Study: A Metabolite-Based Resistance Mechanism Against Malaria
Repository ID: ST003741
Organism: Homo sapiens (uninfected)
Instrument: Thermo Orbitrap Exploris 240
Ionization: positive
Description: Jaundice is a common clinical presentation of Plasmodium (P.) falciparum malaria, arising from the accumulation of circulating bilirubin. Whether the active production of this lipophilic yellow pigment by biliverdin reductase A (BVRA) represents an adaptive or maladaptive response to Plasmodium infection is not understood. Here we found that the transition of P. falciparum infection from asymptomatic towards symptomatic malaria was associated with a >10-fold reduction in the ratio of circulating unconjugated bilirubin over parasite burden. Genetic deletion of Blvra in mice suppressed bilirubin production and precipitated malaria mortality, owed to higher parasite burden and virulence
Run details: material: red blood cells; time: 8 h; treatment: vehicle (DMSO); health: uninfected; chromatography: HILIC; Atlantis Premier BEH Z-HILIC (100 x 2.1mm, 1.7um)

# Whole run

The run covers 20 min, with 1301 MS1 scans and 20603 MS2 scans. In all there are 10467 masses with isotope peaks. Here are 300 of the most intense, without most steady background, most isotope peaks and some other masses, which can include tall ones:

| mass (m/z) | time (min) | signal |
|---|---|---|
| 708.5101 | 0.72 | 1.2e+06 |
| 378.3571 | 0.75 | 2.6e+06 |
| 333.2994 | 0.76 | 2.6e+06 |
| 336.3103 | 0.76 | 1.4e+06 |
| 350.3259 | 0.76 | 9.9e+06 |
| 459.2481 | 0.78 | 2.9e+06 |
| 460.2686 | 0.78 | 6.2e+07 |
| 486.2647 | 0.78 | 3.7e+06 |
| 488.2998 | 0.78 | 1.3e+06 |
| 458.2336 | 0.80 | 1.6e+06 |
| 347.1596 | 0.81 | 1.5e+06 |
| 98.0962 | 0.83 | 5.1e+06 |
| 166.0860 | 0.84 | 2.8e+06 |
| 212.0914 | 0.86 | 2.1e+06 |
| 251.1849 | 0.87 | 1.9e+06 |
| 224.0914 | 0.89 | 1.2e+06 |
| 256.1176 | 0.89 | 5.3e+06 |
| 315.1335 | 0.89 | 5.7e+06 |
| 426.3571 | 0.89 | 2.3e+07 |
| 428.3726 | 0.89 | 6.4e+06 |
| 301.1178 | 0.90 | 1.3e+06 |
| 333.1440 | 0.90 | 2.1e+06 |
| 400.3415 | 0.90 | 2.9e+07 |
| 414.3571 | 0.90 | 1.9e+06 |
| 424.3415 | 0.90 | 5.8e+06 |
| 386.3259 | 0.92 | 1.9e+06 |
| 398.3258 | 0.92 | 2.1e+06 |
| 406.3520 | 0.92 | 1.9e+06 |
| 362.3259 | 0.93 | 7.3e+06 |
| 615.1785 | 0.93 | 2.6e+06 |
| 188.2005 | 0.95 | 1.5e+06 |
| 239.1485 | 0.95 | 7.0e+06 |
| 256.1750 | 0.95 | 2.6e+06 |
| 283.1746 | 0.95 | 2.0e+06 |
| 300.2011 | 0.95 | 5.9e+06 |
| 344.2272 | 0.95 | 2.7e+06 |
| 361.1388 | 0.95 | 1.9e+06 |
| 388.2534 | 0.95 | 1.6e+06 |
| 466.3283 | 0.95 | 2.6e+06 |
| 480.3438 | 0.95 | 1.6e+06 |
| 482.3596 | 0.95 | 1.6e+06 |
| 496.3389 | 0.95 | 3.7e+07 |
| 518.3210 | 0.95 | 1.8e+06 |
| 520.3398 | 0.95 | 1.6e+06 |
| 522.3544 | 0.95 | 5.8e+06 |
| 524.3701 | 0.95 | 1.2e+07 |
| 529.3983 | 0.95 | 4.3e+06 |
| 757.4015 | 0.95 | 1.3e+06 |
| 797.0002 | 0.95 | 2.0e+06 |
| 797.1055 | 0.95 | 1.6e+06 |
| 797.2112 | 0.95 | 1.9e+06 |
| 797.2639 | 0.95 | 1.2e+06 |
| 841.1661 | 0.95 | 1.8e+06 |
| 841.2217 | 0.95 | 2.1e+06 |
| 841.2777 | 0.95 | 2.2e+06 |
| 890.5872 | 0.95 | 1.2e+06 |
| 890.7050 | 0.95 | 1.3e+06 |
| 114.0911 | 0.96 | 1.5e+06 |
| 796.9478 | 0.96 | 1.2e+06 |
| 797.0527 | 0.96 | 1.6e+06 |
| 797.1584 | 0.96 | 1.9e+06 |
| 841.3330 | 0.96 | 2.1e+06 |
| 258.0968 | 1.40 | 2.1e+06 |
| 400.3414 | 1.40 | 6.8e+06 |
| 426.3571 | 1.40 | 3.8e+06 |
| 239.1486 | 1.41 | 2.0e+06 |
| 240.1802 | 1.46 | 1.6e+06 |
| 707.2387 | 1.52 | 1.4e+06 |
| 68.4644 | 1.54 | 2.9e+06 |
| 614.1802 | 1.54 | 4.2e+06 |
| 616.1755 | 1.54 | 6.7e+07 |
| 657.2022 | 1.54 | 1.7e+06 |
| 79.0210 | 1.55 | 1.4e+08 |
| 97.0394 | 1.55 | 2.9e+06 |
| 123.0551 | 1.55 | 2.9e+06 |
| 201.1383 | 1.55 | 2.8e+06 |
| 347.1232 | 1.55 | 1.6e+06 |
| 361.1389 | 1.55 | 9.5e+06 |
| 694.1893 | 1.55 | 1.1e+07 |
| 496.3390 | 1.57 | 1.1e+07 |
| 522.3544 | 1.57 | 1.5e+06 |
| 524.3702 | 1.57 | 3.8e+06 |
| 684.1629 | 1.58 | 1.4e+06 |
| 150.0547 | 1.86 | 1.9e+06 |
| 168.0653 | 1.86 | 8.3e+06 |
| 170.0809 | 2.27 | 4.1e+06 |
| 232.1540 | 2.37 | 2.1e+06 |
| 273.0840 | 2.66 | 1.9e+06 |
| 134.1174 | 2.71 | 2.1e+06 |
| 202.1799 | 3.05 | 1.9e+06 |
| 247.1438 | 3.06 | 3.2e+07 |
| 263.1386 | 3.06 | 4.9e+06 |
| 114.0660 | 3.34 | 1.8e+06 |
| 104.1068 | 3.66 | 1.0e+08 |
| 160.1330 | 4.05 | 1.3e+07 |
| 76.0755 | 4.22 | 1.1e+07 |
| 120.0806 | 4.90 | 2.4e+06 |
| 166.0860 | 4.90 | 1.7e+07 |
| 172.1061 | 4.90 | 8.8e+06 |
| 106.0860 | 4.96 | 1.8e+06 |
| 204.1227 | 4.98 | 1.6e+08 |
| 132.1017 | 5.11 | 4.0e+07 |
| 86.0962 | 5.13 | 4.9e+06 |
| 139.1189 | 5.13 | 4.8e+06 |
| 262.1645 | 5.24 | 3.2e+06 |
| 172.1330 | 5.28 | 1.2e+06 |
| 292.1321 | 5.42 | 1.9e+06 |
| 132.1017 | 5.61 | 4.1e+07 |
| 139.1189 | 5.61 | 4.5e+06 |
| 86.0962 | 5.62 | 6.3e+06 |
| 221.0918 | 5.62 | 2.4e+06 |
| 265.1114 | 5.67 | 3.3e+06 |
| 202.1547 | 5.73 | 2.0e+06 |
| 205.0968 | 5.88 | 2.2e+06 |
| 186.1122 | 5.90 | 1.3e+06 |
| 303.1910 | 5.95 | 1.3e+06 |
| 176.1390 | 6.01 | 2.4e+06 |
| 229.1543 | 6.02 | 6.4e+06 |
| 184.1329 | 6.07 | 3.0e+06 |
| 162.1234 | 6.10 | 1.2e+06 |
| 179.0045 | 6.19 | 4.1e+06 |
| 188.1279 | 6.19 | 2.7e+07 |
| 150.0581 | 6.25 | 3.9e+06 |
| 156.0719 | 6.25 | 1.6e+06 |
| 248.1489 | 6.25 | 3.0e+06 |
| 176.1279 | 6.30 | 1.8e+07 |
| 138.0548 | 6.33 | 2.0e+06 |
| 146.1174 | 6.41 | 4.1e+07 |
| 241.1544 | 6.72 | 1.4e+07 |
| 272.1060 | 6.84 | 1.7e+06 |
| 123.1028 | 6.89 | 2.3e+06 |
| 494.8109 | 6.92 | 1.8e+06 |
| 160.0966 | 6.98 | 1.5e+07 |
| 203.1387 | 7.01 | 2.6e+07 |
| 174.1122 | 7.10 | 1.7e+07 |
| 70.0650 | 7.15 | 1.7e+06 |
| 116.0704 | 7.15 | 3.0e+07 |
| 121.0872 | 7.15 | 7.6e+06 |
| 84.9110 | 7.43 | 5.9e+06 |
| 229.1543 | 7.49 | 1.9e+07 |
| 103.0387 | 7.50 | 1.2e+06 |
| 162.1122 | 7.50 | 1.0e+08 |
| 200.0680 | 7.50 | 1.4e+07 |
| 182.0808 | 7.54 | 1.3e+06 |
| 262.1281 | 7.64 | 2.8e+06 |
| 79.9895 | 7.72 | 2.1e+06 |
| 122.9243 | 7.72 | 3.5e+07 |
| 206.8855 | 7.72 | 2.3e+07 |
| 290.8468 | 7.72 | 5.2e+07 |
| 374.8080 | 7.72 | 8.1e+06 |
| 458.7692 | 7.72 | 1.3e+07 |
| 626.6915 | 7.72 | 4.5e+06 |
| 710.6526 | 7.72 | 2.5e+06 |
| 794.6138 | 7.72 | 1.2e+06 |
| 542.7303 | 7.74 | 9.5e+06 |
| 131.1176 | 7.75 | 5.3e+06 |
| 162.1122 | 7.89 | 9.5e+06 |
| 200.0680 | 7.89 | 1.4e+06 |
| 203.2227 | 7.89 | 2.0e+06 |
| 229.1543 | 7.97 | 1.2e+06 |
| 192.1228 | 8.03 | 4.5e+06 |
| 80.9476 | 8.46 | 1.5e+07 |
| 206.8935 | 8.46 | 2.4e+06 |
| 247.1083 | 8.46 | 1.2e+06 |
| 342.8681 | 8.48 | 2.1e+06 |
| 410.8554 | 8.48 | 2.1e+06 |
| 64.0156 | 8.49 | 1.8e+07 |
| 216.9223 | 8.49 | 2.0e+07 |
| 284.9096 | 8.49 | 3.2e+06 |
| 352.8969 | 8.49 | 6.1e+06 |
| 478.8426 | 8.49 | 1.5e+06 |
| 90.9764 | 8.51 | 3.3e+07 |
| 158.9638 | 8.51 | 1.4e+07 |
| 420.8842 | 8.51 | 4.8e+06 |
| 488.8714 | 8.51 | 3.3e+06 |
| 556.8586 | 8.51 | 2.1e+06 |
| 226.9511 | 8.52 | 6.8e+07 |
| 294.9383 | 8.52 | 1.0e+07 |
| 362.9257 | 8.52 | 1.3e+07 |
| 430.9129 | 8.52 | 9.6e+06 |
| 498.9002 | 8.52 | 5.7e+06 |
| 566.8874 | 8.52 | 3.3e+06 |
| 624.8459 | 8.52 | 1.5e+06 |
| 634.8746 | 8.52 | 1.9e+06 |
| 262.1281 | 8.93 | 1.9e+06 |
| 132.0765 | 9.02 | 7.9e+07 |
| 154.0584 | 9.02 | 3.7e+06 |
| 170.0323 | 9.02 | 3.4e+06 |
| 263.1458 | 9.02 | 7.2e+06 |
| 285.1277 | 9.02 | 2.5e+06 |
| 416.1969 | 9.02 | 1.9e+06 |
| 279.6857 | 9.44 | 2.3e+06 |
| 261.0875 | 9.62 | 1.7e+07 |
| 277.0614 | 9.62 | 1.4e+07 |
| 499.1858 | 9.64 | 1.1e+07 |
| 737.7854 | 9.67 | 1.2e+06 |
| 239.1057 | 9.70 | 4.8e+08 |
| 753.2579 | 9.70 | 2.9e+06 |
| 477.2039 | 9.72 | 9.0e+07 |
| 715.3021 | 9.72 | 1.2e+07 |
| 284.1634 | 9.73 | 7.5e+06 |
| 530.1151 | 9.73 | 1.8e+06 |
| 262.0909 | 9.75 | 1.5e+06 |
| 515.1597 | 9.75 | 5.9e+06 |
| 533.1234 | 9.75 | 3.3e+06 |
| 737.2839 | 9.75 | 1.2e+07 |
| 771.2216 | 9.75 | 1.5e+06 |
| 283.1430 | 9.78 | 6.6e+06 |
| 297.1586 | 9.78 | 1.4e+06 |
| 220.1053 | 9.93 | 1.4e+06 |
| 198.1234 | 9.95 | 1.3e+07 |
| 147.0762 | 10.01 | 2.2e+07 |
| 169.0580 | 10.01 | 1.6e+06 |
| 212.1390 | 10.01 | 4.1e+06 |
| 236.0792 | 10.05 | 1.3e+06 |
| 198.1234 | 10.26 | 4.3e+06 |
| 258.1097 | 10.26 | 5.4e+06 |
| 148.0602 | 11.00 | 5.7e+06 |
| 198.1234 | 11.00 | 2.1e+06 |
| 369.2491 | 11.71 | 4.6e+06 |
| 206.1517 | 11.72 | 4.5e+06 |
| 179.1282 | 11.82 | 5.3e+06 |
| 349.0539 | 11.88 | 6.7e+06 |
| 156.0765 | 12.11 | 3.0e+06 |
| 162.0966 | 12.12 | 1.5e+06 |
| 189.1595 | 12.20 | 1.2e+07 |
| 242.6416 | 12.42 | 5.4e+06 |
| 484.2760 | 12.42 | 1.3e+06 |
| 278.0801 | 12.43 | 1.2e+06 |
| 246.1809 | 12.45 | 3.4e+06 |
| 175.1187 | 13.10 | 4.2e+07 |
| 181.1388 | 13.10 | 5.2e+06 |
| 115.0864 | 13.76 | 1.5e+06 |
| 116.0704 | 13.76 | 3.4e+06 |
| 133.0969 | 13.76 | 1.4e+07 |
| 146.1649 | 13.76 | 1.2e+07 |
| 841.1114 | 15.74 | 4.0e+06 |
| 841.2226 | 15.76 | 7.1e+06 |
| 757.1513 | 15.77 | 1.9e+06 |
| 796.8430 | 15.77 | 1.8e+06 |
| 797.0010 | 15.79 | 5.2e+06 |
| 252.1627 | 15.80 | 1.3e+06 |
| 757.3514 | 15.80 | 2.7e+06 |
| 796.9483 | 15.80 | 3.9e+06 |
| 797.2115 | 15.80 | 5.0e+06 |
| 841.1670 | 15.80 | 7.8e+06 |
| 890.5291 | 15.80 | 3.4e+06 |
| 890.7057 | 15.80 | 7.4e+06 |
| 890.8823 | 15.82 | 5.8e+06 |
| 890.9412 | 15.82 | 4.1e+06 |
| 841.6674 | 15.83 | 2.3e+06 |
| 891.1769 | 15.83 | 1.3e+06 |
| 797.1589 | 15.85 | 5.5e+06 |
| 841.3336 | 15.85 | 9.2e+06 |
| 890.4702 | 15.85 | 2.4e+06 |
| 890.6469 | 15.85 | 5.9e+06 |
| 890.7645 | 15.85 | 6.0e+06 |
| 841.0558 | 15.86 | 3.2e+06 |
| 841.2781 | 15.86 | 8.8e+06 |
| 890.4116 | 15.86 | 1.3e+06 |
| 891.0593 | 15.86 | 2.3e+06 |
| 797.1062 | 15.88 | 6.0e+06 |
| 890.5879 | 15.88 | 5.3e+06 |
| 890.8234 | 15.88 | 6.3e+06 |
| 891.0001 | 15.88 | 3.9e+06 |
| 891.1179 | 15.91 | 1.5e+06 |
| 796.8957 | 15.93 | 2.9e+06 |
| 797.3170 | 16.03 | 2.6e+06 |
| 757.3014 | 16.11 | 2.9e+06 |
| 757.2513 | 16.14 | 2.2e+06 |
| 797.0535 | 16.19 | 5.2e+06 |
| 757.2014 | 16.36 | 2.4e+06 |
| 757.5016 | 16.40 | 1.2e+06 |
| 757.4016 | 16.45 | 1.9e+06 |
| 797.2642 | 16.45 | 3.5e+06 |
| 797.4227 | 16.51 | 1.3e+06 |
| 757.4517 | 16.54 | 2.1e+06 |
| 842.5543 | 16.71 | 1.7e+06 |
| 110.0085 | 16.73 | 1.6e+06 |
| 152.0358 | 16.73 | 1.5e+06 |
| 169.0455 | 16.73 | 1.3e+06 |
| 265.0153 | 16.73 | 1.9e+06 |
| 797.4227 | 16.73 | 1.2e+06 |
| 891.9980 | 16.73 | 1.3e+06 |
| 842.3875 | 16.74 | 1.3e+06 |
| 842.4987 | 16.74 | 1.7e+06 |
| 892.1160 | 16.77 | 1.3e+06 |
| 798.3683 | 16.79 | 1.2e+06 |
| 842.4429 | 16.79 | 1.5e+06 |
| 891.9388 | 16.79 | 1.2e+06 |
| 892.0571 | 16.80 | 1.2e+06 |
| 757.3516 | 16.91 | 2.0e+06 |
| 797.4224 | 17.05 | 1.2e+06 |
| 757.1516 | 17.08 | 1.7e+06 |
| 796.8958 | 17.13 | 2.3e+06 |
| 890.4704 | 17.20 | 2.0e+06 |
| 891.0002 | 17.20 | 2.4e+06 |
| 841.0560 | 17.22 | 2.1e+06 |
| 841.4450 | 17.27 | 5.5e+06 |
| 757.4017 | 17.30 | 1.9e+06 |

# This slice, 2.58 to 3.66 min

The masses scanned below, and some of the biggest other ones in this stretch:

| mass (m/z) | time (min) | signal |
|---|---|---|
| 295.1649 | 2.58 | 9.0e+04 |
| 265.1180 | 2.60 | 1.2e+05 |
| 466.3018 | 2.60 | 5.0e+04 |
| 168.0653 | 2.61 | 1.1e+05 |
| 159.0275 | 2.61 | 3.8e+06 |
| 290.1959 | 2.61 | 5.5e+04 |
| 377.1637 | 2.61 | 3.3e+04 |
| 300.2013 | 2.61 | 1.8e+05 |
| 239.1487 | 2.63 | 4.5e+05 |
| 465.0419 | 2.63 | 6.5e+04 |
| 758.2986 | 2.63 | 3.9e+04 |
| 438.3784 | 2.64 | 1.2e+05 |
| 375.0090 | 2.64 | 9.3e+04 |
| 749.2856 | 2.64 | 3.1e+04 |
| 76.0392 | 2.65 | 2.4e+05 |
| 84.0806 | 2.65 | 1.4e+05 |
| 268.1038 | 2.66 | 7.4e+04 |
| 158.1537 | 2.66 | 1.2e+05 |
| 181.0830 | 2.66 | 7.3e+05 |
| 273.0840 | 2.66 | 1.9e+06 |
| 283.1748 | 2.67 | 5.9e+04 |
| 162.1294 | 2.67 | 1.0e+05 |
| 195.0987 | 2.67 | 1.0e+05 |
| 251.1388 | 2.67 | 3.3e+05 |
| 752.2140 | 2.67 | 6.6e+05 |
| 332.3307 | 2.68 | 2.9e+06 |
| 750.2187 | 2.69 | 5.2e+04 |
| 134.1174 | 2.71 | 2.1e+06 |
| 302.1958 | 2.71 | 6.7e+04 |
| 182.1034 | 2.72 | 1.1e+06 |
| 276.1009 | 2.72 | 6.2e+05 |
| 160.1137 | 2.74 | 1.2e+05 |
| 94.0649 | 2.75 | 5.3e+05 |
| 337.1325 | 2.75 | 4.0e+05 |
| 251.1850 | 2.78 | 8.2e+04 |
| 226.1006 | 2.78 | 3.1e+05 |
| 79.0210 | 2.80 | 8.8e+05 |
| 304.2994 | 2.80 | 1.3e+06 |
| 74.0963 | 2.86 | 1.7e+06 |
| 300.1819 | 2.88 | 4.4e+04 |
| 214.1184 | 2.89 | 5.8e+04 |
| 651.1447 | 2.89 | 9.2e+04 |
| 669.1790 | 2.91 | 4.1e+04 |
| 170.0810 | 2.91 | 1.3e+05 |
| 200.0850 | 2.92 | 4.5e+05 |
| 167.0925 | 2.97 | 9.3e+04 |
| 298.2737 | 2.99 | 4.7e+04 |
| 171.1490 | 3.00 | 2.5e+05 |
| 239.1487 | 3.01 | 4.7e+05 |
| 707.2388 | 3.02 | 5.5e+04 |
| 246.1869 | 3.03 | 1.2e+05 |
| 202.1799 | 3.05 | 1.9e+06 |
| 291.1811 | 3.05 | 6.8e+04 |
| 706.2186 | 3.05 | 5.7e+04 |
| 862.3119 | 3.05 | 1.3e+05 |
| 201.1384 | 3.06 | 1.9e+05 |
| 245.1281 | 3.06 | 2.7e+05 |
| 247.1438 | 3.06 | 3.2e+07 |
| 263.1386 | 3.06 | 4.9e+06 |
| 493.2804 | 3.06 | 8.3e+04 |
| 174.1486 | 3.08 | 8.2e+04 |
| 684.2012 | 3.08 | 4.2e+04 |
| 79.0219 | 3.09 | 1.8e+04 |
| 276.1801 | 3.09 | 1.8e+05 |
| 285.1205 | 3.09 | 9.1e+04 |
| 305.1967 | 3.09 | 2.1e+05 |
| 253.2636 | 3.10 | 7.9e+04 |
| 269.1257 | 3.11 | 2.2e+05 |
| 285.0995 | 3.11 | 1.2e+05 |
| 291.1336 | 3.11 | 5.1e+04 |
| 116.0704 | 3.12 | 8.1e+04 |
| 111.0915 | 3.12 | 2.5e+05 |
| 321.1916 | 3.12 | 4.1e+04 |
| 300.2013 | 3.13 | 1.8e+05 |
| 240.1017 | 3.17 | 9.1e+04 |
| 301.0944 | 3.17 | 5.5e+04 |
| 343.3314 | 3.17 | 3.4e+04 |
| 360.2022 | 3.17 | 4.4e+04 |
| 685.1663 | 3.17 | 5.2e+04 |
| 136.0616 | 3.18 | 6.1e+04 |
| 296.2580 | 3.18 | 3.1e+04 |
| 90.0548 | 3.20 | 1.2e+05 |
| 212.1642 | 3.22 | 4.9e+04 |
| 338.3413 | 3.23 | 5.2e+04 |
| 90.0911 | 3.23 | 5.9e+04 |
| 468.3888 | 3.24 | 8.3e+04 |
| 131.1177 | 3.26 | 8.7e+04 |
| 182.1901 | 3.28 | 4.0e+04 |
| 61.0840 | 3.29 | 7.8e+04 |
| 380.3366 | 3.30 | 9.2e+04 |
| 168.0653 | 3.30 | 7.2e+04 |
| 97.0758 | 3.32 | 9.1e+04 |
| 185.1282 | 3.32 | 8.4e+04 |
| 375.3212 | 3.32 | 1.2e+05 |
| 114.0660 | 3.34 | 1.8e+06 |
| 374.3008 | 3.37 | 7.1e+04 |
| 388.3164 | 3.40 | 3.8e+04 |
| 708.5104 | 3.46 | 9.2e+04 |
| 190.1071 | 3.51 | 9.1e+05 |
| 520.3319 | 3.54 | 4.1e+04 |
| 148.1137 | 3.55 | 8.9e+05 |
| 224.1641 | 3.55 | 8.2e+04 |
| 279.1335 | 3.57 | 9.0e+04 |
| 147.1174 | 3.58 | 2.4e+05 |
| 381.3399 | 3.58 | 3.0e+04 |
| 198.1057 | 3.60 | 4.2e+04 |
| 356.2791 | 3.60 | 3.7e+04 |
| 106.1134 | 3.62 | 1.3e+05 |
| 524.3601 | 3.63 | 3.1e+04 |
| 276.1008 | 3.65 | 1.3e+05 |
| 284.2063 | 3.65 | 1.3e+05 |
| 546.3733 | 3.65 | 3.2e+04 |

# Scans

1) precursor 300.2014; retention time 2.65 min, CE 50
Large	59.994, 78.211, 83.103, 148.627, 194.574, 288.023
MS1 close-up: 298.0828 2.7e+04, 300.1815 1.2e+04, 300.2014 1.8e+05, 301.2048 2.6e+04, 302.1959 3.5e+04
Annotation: The ion is C12H30NO7+. A better scan would help confirm this. Much of the strong signal is not assigned to this ion.

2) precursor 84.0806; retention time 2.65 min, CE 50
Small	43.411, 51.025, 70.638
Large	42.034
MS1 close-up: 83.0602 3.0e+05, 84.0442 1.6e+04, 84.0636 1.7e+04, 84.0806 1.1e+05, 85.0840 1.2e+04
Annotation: C5H10N+; most likely C5H9N as [M+H]+. No structure assigned. A better scan would help confirm this. Confidence 0.78.
Possible structures for C5H9N [M+H]+ (probability): Pentanenitrile, CCCCC#N, p=0.13; Isovaleronitrile, CC(C)CC#N, p=0.03; something else, p=0.84
Assigned peaks: 42.034 C2H4N+ (loss of C3H6)

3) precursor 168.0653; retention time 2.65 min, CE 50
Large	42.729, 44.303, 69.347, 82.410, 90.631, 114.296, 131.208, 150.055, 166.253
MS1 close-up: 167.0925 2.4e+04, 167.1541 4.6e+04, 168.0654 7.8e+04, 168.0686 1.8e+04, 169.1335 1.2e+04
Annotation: The ion is C8H10NO3+. A better scan would help confirm this. Much of the strong signal is not assigned to this ion.

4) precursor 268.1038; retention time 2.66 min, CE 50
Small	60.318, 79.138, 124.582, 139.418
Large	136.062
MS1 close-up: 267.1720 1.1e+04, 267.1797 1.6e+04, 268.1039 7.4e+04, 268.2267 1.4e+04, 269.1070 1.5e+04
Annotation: C10H14N5O4+; most likely C10H13N5O4 as [M+H]+. No structure assigned. A better scan would help confirm this. Confidence 0.73.
Possible structures for C10H13N5O4 [M+H]+ (probability): 2-(hydroxymethyl)-5-(2-imino-1H-purin-9-yl)oxolane-3,4-diol, N=c1nc2c(c[nH]1)ncn2C1OC(CO)C(O)C1O, p=0.23; 2-(6-aminopurin-9-yl)oxane-3,4,5-triol, Nc1ncnc2c1ncn2C1OCC(O)C(O)C1O, p=0.05; Adenosine, Nc1ncnc2c1ncn2C1OC(CO)C(O)C1O, p=0.05; something else, p=0.67
Assigned peaks: 136.062 C5H6N5+

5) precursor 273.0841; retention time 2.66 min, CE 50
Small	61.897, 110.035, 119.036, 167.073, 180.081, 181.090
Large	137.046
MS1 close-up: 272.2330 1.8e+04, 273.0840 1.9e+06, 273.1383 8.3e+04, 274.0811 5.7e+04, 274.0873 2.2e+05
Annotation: Ion formula probably C10H9N8O2+. Confidence 0.89.
Assigned peaks: 137.046 C5H5N4O+; 110.035 C4H4N3O+

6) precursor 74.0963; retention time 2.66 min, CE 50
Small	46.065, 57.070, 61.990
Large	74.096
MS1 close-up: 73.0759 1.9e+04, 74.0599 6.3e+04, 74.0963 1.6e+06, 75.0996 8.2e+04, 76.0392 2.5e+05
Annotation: The ion is C4H12N+. Confidence 1.00. Class: Organonitrogen compounds.
Assigned peaks: 74.096 C4H12N+ (precursor); 57.070 C4H9+ (loss of NH3); 46.065 C2H8N+ (loss of C2H4)

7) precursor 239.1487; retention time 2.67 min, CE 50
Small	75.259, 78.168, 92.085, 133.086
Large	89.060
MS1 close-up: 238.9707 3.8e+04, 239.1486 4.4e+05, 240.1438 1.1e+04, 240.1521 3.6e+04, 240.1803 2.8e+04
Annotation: [M+H]+ of C10H22O6; best candidate, uncertain: pentaethylene glycol, OCCOCCOCCOCCOCCO. Confidence 0.52.
Possible structures for C10H22O6 [M+H]+ (probability): pentaethylene glycol, OCCOCCOCCOCCOCCO, p=0.52; something else, p=0.48
Assigned peaks: 133.086 C6H13O3+; 89.060 C4H9O2+

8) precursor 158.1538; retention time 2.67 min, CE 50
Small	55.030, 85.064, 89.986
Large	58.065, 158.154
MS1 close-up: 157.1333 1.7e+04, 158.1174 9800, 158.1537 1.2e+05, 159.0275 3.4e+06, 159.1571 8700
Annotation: [M+H]+ of C9H19NO; best candidate, uncertain: 2,2,6,6-Tetramethyl-4-piperidinol, CC1(C)CC(O)CC(C)(C)N1. Confidence 0.53.
Possible structures for C9H19NO [M+H]+ (probability): 2,2,6,6-Tetramethyl-4-piperidinol, CC1(C)CC(O)CC(C)(C)N1, p=0.53; something else, p=0.47
Assigned peaks: 158.154 C9H20NO+ (precursor); 85.064 C5H9O+ (loss of C4H11N); 58.065 C3H8N+

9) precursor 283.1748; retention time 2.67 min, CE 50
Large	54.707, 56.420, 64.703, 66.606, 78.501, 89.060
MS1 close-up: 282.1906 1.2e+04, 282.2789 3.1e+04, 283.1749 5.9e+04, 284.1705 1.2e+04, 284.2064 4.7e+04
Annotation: The ion is C12H27O7+. A better scan would help confirm this. Much of the strong signal is not assigned to this ion.

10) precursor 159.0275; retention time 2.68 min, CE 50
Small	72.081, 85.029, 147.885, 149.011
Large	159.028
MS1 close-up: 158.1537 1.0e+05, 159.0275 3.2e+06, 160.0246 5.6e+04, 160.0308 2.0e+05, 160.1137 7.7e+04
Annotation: Ion formula probably C5H4N4NaO+. A better scan would help confirm this.

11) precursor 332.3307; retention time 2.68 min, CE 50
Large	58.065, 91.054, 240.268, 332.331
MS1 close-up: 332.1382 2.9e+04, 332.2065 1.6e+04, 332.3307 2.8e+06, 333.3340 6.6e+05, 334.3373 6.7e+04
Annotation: [M]+ of C23H42N: Benzyl-dimethyl-tetradecylammonium, CCCCCCCCCCCCCC[N+](C)(C)Cc1ccccc1, or an isomer much like it. Confidence 0.97. Class: Benzene and substituted derivatives.
Assigned peaks: 332.331 C23H42N+ (precursor); 240.268 C16H34N+ (loss of C7H8); 91.054 C7H7+; 58.065 C3H8N+

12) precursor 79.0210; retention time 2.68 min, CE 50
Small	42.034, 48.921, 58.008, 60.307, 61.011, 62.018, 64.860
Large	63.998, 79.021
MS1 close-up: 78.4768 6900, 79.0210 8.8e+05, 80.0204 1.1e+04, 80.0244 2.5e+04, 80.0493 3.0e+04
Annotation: Likely Dimethyl sulfoxide, C[S+](C)[O-] (C2H6OS, [M+H]+). Confidence 0.89.
Possible structures for C2H6OS [M+H]+ (probability): Dimethyl sulfoxide, C[S+](C)[O-], p=0.89; something else, p=0.11
Assigned peaks: 79.021 C2H7OS+ (precursor); 61.011 C2H5S+ (loss of H2O)

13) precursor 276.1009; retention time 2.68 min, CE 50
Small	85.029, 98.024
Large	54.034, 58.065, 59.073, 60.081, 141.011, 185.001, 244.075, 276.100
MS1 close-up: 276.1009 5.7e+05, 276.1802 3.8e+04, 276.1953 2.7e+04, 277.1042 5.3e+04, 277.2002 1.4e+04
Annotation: Ion formula probably C10H18N3O4S+. A better scan would help confirm this. Confidence 0.72.
Assigned peaks: 276.100 C10H18N3O4S+ (precursor); 244.075 C9H14N3O3S+ (loss of CH4O); 141.011 C5H5N2OS+; 98.024 C4H4NO2+; 85.029 C4H5O2+; 60.081 C3H10N+; 58.065 C3H8N+; 54.034 C3H4N+

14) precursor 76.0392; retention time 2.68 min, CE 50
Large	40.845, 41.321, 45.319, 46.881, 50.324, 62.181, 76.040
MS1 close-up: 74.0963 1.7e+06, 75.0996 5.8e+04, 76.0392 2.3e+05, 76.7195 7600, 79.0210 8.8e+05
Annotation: Ion formula probably C2H6NO2+. A better scan would help confirm this. Much of the strong signal is not assigned to this ion.

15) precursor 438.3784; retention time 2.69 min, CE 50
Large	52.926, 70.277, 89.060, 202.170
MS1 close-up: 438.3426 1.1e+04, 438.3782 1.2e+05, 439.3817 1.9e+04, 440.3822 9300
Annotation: Ion formula probably C23H52NO6+. A better scan would help confirm this.

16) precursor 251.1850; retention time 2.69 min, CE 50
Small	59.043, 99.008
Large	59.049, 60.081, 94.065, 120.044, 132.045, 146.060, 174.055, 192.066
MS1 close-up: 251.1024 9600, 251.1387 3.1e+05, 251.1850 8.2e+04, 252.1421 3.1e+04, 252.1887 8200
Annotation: The ion is C12H27O5+. A better scan would help confirm this. Much of the strong signal is not assigned to this ion. The spectrum may be mixed.

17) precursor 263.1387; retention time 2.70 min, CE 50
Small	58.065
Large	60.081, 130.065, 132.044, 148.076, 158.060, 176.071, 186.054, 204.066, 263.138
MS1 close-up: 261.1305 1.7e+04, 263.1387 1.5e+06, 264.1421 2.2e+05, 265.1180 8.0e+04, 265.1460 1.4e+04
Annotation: The ion is C14H19N2O3+. Confidence 1.00.
Assigned peaks: 263.138 C14H19N2O3+ (precursor); 204.066 C11H10NO3+ (loss of C3H9N); 186.054 C11H8NO2+; 176.071 C10H10NO2+ (loss of C4H9NO); 158.060 C10H8NO+; 148.076 C9H10NO+; 132.044 C8H6NO+; 130.065 C9H8N+; 60.081 C3H10N+; 58.065 C3H8N+

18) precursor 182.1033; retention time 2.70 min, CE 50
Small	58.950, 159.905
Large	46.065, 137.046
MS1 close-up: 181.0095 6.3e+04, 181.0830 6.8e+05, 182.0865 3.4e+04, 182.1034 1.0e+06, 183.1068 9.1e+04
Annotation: C7H12N5O+; most likely C7H11N5O as [M+H]+. No structure assigned. Confidence 0.70.
Assigned peaks: 137.046 C5H5N4O+ (loss of C2H7N); 46.065 C2H8N+

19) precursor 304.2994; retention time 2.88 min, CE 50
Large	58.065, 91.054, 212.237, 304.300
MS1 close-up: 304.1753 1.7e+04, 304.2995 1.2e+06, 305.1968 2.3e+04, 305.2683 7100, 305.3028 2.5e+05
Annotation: The ion is C21H38N+. Confidence 1.00. Class: Benzene and substituted derivatives.
Assigned peaks: 304.300 C21H38N+ (precursor); 212.237 C14H30N+ (loss of C7H8); 91.054 C7H7+; 58.065 C3H8N+

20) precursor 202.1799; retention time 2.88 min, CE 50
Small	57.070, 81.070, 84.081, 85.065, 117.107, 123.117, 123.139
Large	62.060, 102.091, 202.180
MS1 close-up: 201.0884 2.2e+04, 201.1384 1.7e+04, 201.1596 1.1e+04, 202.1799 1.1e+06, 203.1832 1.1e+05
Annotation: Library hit: 4-Hydroxy-1-(2-hydroxyethyl)-2,2,6,6-tetramethylpiperidine; C11H23NO2; [M+H]+; C(O)CN1C(C)(C)CC(O)CC1(C)C.
Assigned peaks: 202.180 C11H24NO2+ (precursor); 123.117 C9H15+; 102.091 C5H12NO+; 85.065 C5H9O+; 84.081 C5H10N+ tetrahydropyridinium (piperidine type); 81.070 C6H9+; 62.060 C2H8NO+; 57.070 C4H9+

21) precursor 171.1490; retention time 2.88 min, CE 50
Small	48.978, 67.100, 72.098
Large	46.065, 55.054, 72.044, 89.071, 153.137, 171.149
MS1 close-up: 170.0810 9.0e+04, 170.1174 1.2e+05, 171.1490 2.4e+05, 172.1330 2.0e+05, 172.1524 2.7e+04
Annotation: C9H19N2O+; most likely C9H18N2O as [M+H]+. No structure assigned. Confidence 0.96. Class: Organic carbonic acids and derivatives.
Possible structures for C9H18N2O [M+H]+ (probability): 3-Cyclohexyl-1,1-dimethylurea, CN(C)C(=O)NC1CCCCC1, p=0.19; something else, p=0.81
Assigned peaks: 171.149 C9H19N2O+ (precursor); 89.071 C3H9N2O+ (loss of C6H10); 72.044 C3H6NO+ (loss of C6H13N); 55.054 C4H7+; 46.065 C2H8N+

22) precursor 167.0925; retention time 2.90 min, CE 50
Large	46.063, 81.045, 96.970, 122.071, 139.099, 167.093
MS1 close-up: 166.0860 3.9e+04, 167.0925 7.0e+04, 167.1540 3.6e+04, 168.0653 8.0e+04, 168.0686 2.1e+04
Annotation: C7H11N4O+; most likely C7H10N4O as [M+H]+. No structure assigned. Confidence 0.90.
Possible structures for C7H10N4O [M+H]+ (probability): 4-amino-5-formamidomethyl-2-methylpyrimidine, Cc1ncc(CNC=O)c(N)n1, p=0.30; Cc1cnc(CNC=O)nc1N (in silico), p=0.10; 4,5,6,7-tetrahydro-1H-imidazo[4,5-c]pyridine-6-carboxamide, NC(=O)C1Cc2[nH]cnc2CN1, p=0.04; something else, p=0.56
Assigned peaks: 167.093 C7H11N4O+ (precursor); 139.099 C6H11N4+ (loss of CO); 122.071 C6H8N3+ (loss of CH3NO); 81.045 C4H5N2+ (loss of C3H6N2O)

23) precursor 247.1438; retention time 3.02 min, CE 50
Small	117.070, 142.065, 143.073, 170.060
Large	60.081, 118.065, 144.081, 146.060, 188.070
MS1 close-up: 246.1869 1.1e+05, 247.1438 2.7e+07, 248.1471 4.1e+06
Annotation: Putatively Hypaphorine (C14H18N2O2, [M+H]+): C[N+](C)(C)C(Cc1c[nH]c2ccccc12)C(=O)[O-] No standard was run, so an isomer is possible. (Organic acids and derivatives / Carboxylic acids and derivatives).
Assigned peaks: 188.070 C11H10NO2+ (loss of C3H9N); 170.060 C11H8NO+; 146.060 C9H8NO+; 144.081 C10H10N+; 142.065 C10H8N+; 118.065 C8H8N+; 117.070 C9H9+; 60.081 C3H10N+ protonated trimethylamine

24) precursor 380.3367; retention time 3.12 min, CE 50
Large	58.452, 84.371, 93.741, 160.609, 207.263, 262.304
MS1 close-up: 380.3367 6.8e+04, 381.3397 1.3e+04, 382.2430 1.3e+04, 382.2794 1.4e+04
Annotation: Ion formula probably C20H46NO5+. A better scan would help confirm this. Much of the strong signal is not assigned to this ion.

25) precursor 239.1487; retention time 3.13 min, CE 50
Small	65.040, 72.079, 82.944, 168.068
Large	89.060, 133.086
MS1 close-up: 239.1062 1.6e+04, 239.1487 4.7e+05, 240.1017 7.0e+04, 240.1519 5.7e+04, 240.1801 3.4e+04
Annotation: [M+H]+ of C10H22O6; best candidate, uncertain: pentaethylene glycol, OCCOCCOCCOCCOCCO. Confidence 0.57.
Possible structures for C10H22O6 [M+H]+ (probability): pentaethylene glycol, OCCOCCOCCOCCOCCO, p=0.57; something else, p=0.43
Assigned peaks: 133.086 C6H13O3+; 89.060 C4H9O2+

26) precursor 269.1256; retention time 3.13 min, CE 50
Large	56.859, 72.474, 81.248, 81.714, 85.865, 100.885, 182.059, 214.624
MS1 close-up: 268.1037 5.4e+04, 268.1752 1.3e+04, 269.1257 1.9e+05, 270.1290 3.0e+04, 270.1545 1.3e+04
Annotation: Elutes with scan 23, and together they fit one molecule, C14H18N2O2, as [M+H]+ there and [M+Na]+ here. So this ion is probably C14H18N2NaO2+.

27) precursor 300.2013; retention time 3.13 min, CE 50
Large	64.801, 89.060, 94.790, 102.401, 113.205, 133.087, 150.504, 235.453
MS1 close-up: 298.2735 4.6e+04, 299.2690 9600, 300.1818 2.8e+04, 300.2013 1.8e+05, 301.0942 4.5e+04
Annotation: [M+NH4]+ of C12H26O7: Hexaethylene glycol, OCCOCCOCCOCCOCCOCCO. Much of the strong signal is not assigned to this ion.

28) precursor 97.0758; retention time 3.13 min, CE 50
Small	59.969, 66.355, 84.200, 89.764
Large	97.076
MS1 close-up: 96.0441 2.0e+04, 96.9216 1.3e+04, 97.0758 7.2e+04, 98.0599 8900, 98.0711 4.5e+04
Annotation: The ion is C5H9N2+. A better scan would help confirm this.

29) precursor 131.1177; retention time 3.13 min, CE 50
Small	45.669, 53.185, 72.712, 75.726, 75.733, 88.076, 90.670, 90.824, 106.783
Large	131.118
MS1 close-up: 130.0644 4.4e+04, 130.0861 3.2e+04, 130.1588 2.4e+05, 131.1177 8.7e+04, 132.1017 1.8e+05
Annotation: The ion is C6H15N2O+. A better scan would help confirm this.

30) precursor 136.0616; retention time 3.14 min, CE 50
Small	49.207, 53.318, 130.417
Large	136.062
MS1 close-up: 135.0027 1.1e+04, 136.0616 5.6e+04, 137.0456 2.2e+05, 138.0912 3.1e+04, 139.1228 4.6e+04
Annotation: The ion is C5H6N5+. A better scan would help confirm this.

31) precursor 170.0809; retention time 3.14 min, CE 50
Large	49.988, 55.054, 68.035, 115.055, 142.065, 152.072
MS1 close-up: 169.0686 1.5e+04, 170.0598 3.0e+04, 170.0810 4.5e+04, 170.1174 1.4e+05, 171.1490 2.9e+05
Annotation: The ion is C8H12NO3+. A better scan would help confirm this. The spectrum may be mixed.

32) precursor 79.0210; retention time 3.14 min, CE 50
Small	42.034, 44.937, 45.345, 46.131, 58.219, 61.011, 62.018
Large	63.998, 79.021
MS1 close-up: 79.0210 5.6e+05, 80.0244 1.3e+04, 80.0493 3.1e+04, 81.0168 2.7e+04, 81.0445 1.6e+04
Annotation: Likely Dimethyl sulfoxide, C[S+](C)[O-] (C2H6OS, [M+H]+). Confidence 0.90.
Possible structures for C2H6OS [M+H]+ (probability): Dimethyl sulfoxide, C[S+](C)[O-], p=0.90; something else, p=0.10
Assigned peaks: 79.021 C2H7OS+ (precursor); 61.011 C2H5S+ (loss of H2O)

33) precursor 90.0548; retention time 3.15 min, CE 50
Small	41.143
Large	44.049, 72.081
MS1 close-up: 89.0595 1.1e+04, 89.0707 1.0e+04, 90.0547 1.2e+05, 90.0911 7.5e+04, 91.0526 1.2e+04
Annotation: [M+H]+ of C3H7NO2; best candidate, uncertain: Alanine, CC(N)C(=O)O. Confidence 0.51. Class: Carboxylic acids and derivatives.
Possible structures for C3H7NO2 [M+H]+ (probability): Alanine, CC(N)C(=O)O, p=0.51; Sarcosine, CNCC(=O)O, p=0.13; something else, p=0.36
Assigned peaks: 44.049 C2H6N+ (loss of CH2O2)

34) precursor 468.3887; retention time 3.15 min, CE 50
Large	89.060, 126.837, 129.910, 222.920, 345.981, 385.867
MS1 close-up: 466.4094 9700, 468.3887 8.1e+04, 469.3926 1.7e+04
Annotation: Ion formula probably C24H54NO7+. Much of the strong signal is not assigned to this ion.

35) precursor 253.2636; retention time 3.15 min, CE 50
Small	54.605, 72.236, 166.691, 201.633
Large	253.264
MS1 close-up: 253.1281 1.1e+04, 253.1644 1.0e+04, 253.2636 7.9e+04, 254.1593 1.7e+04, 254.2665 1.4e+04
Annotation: Ion formula probably C16H33N2+. A better scan would help confirm this.

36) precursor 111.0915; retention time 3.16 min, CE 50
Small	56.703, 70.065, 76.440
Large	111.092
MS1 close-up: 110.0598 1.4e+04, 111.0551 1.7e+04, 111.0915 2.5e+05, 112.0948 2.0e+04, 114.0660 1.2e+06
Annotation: The ion is C6H11N2+. A better scan would help confirm this. Confidence 0.97.
Assigned peaks: 111.092 C6H11N2+ (precursor); 70.065 C4H8N+ (loss of C2H3N)

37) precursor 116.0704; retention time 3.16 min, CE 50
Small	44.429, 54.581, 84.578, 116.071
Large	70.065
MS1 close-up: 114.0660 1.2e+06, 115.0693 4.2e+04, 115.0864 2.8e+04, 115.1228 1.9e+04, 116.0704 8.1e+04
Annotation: C5H10NO2+; most likely C5H9NO2 as [M+H]+. No structure assigned. Confidence 0.80. Class: Carboxylic acids and derivatives. A better scan would help confirm this.
Possible structures for C5H9NO2 [M+H]+ (probability): Proline, O=C(O)C1CCCN1, p=0.33; something else, p=0.67
Assigned peaks: 116.071 C5H10NO2+ (precursor); 70.065 C4H8N+ (loss of CH2O2)

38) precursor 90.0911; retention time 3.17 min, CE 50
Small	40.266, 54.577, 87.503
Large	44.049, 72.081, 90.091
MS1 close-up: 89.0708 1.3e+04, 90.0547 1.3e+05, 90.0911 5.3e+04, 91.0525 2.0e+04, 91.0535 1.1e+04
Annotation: C4H12NO+; most likely C4H11NO as [M+H]+. No structure assigned. Confidence 0.99. Class: Organonitrogen compounds. The spectrum may be mixed.
Possible structures for C4H11NO [M+H]+ (probability): 2-(ethylamino)ethanol, CCNCCO, p=0.27; Dimethylethanolamine, CN(C)CCO, p=0.25; 3-(methylamino)propan-1-ol, CNCCCO, p=0.05; something else, p=0.43
Assigned peaks: 90.091 C4H12NO+ (precursor); 72.081 C4H10N+ (loss of H2O); 44.049 C2H6N+ (loss of C2H6O)

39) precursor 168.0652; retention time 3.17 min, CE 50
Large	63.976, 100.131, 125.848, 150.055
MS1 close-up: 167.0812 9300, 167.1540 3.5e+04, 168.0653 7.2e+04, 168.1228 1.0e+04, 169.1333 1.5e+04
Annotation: C8H10NO3+; most likely C8H9NO3 as [M+H]+. No structure assigned. Much of the strong signal is not assigned to this ion.

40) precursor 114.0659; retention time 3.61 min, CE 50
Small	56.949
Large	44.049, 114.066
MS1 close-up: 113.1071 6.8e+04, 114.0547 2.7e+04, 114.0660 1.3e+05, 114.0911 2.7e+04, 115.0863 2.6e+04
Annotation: C4H8N3O+; most likely C4H7N3O as [M+H]+. No structure assigned. A better scan would help confirm this. Confidence 0.79.
Possible structures for C4H7N3O [M+H]+ (probability): Creatinine, CN1CC(=O)NC1=N, p=0.33; something else, p=0.67
Assigned peaks: 114.066 C4H8N3O+ (precursor); 44.049 C2H6N+ (loss of C2H2N2O)

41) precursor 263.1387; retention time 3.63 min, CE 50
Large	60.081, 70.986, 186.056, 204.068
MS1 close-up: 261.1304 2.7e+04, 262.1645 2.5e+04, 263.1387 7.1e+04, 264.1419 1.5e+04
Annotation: Ion formula probably C14H19N2O3+. Confidence 0.82.
Possible structures for C14H18N2O3 [M+H]+ (probability): CC(C)NC(CO)c1ccc(O)c2[nH]c(=O)ccc12, p=0.15; something else, p=0.85
Assigned peaks: 186.056 C11H8NO2+; 60.081 C3H10N+

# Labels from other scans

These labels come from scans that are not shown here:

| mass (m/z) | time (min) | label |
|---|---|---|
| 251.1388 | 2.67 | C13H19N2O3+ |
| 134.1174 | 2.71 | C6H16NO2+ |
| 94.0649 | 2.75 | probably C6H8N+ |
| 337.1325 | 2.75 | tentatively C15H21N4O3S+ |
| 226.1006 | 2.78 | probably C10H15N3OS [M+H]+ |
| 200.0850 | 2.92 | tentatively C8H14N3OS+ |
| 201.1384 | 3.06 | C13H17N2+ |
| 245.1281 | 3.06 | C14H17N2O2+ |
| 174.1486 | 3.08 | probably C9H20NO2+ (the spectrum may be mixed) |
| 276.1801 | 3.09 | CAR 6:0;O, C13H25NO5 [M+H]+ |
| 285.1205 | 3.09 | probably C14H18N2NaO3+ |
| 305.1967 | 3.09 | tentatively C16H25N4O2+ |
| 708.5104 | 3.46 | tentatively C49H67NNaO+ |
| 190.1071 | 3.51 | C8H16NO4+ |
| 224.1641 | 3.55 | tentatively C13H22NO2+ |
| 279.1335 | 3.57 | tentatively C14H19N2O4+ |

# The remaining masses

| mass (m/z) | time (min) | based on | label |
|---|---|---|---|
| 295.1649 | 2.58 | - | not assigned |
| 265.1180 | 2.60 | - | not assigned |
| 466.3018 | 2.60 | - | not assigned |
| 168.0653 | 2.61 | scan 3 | probably C8H10NO3+ (the spectrum may be mixed) |
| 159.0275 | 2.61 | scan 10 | tentatively C5H4N4NaO+ |
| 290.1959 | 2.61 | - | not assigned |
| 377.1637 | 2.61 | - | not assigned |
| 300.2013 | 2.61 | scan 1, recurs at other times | probably C12H30NO7+ (the spectrum may be mixed) (perhaps background, or a peak's tail) |
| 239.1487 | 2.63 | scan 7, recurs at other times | tentatively pentaethylene glycol, C10H22O6 [M+H]+, usually a lab contaminant (perhaps background, or a peak's tail) |
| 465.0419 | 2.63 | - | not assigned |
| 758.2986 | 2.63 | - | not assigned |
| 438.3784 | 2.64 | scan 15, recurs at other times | tentatively C23H52NO6+ (perhaps background, or a peak's tail) |
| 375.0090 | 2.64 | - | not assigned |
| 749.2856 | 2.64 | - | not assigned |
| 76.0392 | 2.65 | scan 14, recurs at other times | tentatively C2H6NO2+ (the spectrum may be mixed) (perhaps background, or a peak's tail) |
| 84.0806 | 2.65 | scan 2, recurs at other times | probably C5H9N [M+H]+ (perhaps background, or a peak's tail) |
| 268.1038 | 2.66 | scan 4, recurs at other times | probably C10H13N5O4 [M+H]+ (perhaps background, or a peak's tail) |
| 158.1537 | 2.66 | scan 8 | tentatively 2,2,6,6-Tetramethyl-4-piperidinol, C9H19NO [M+H]+, usually a lab contaminant |
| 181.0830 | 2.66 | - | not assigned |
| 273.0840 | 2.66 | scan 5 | tentatively C10H9N8O2+ |
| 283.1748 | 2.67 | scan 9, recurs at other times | probably C12H27O7+ (the spectrum may be mixed) (perhaps background, or a peak's tail) |
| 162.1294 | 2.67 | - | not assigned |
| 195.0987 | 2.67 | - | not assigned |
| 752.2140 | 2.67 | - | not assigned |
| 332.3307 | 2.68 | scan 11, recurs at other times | Benzyl-dimethyl-tetradecylammonium or an isomer, C23H42N [M]+, usually a lab contaminant (perhaps background, or a peak's tail) |
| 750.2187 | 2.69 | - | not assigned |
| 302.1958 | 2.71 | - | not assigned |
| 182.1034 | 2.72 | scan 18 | probably C7H11N5O [M+H]+ |
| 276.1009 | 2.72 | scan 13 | tentatively C10H18N3O4S+ |
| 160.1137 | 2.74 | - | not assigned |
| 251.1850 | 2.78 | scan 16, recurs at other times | probably C12H27O5+ (the spectrum may be mixed) (perhaps background, or a peak's tail) |
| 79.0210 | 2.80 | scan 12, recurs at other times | likely Dimethyl sulfoxide, C2H6OS [M+H]+, usually a lab contaminant (perhaps background, or a peak's tail) |
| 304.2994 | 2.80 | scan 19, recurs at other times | C21H38N+ (perhaps background, or a peak's tail) |
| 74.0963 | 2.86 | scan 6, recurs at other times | C4H12N+ (perhaps background, or a peak's tail) |
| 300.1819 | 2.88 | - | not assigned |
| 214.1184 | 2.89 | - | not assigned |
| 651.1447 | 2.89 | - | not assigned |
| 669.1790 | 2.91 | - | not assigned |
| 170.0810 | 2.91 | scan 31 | probably C8H12NO3+ (the spectrum may be mixed) |
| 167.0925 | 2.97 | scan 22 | probably C7H10N4O [M+H]+ |
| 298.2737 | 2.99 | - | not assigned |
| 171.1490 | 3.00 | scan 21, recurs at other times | probably C9H18N2O [M+H]+ (perhaps background, or a peak's tail) |
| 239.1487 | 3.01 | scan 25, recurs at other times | tentatively pentaethylene glycol, C10H22O6 [M+H]+, usually a lab contaminant (perhaps background, or a peak's tail) |
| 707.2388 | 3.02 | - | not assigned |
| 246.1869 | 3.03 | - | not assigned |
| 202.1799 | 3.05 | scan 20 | putatively 4-Hydroxy-1-(2-hydroxyethyl)-2,2,6,6-tetramethylpiperidine, C11H23NO2 [M+H]+, usually a lab contaminant |
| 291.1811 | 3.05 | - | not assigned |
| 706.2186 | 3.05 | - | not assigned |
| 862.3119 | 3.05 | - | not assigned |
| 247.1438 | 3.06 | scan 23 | putatively Hypaphorine, C14H18N2O2 [M+H]+ |
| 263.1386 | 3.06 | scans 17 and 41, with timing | probably [M+H]+ of the molecule that gives 285.1205 (C14H18N2O3) |
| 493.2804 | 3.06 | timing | probably [2M+H]+ of the molecule that gives 247.1438 (putatively Hypaphorine) |
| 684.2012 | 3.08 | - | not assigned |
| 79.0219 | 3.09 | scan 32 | likely Dimethyl sulfoxide, C2H6OS [M+H]+, usually a lab contaminant |
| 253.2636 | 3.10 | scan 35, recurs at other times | tentatively C16H33N2+ (perhaps background, or a peak's tail) |
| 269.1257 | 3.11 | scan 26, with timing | probably [M+Na]+ of the molecule that gives 247.1438 (putatively Hypaphorine) |
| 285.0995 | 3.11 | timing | probably [M+K]+ of the molecule that gives 247.1438 (putatively Hypaphorine) |
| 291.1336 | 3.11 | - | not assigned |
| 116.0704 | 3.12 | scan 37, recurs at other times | probably C5H9NO2 [M+H]+ (perhaps background, or a peak's tail) |
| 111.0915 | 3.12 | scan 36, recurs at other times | probably C6H11N2+ (perhaps background, or a peak's tail) |
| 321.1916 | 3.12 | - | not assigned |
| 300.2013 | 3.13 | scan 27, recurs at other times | likely Hexaethylene glycol, C12H26O7 [M+NH4]+ (the spectrum may be mixed), usually a lab contaminant (perhaps background, or a peak's tail) |
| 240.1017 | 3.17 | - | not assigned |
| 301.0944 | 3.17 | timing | probably [M+K]+ of the molecule that gives 285.1205 (C14H18N2O3) |
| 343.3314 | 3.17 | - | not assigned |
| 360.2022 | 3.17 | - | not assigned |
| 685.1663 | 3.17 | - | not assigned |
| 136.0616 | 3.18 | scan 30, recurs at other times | probably C5H6N5+ (perhaps background, or a peak's tail) |
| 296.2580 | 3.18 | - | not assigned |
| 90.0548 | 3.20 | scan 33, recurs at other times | tentatively Alanine, C3H7NO2 [M+H]+ (perhaps background, or a peak's tail) |
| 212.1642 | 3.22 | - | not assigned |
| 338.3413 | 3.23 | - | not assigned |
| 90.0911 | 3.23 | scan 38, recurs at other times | probably C4H11NO [M+H]+ (the spectrum may be mixed) (perhaps background, or a peak's tail) |
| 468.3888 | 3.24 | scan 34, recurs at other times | tentatively C24H54NO7+ (the spectrum may be mixed) (perhaps background, or a peak's tail) |
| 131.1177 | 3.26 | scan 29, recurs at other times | probably C6H15N2O+ (perhaps background, or a peak's tail) |
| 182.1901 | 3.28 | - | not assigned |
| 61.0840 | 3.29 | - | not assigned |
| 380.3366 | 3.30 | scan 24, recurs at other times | tentatively C20H46NO5+ (the spectrum may be mixed) (perhaps background, or a peak's tail) |
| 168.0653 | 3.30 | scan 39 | probably C8H9NO3 [M+H]+ (the spectrum may be mixed) |
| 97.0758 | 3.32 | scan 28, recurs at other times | probably C5H9N2+ (perhaps background, or a peak's tail) |
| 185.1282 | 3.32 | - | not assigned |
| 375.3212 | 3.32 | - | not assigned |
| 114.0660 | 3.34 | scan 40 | probably C4H7N3O [M+H]+ |
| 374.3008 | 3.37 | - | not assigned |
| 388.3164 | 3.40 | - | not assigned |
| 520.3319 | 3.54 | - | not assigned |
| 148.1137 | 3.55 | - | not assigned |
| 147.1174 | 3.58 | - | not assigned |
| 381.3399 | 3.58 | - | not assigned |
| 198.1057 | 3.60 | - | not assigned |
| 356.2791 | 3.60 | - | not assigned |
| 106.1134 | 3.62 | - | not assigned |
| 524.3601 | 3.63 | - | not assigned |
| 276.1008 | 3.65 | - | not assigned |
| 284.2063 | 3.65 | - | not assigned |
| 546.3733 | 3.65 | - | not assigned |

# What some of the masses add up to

- At 3.06 min, 4 masses probably come from one molecule, putatively Hypaphorine (C14H18N2O2): 247.1438 [M+H]+, 269.1257 [M+Na]+, 285.0995 [M+K]+ and 493.2804 [2M+H]+.
- At 3.09 min, 3 masses probably come from one molecule, C14H18N2O3: 285.1205 [M+Na]+, 263.1386 [M+H]+ and 301.0944 [M+K]+.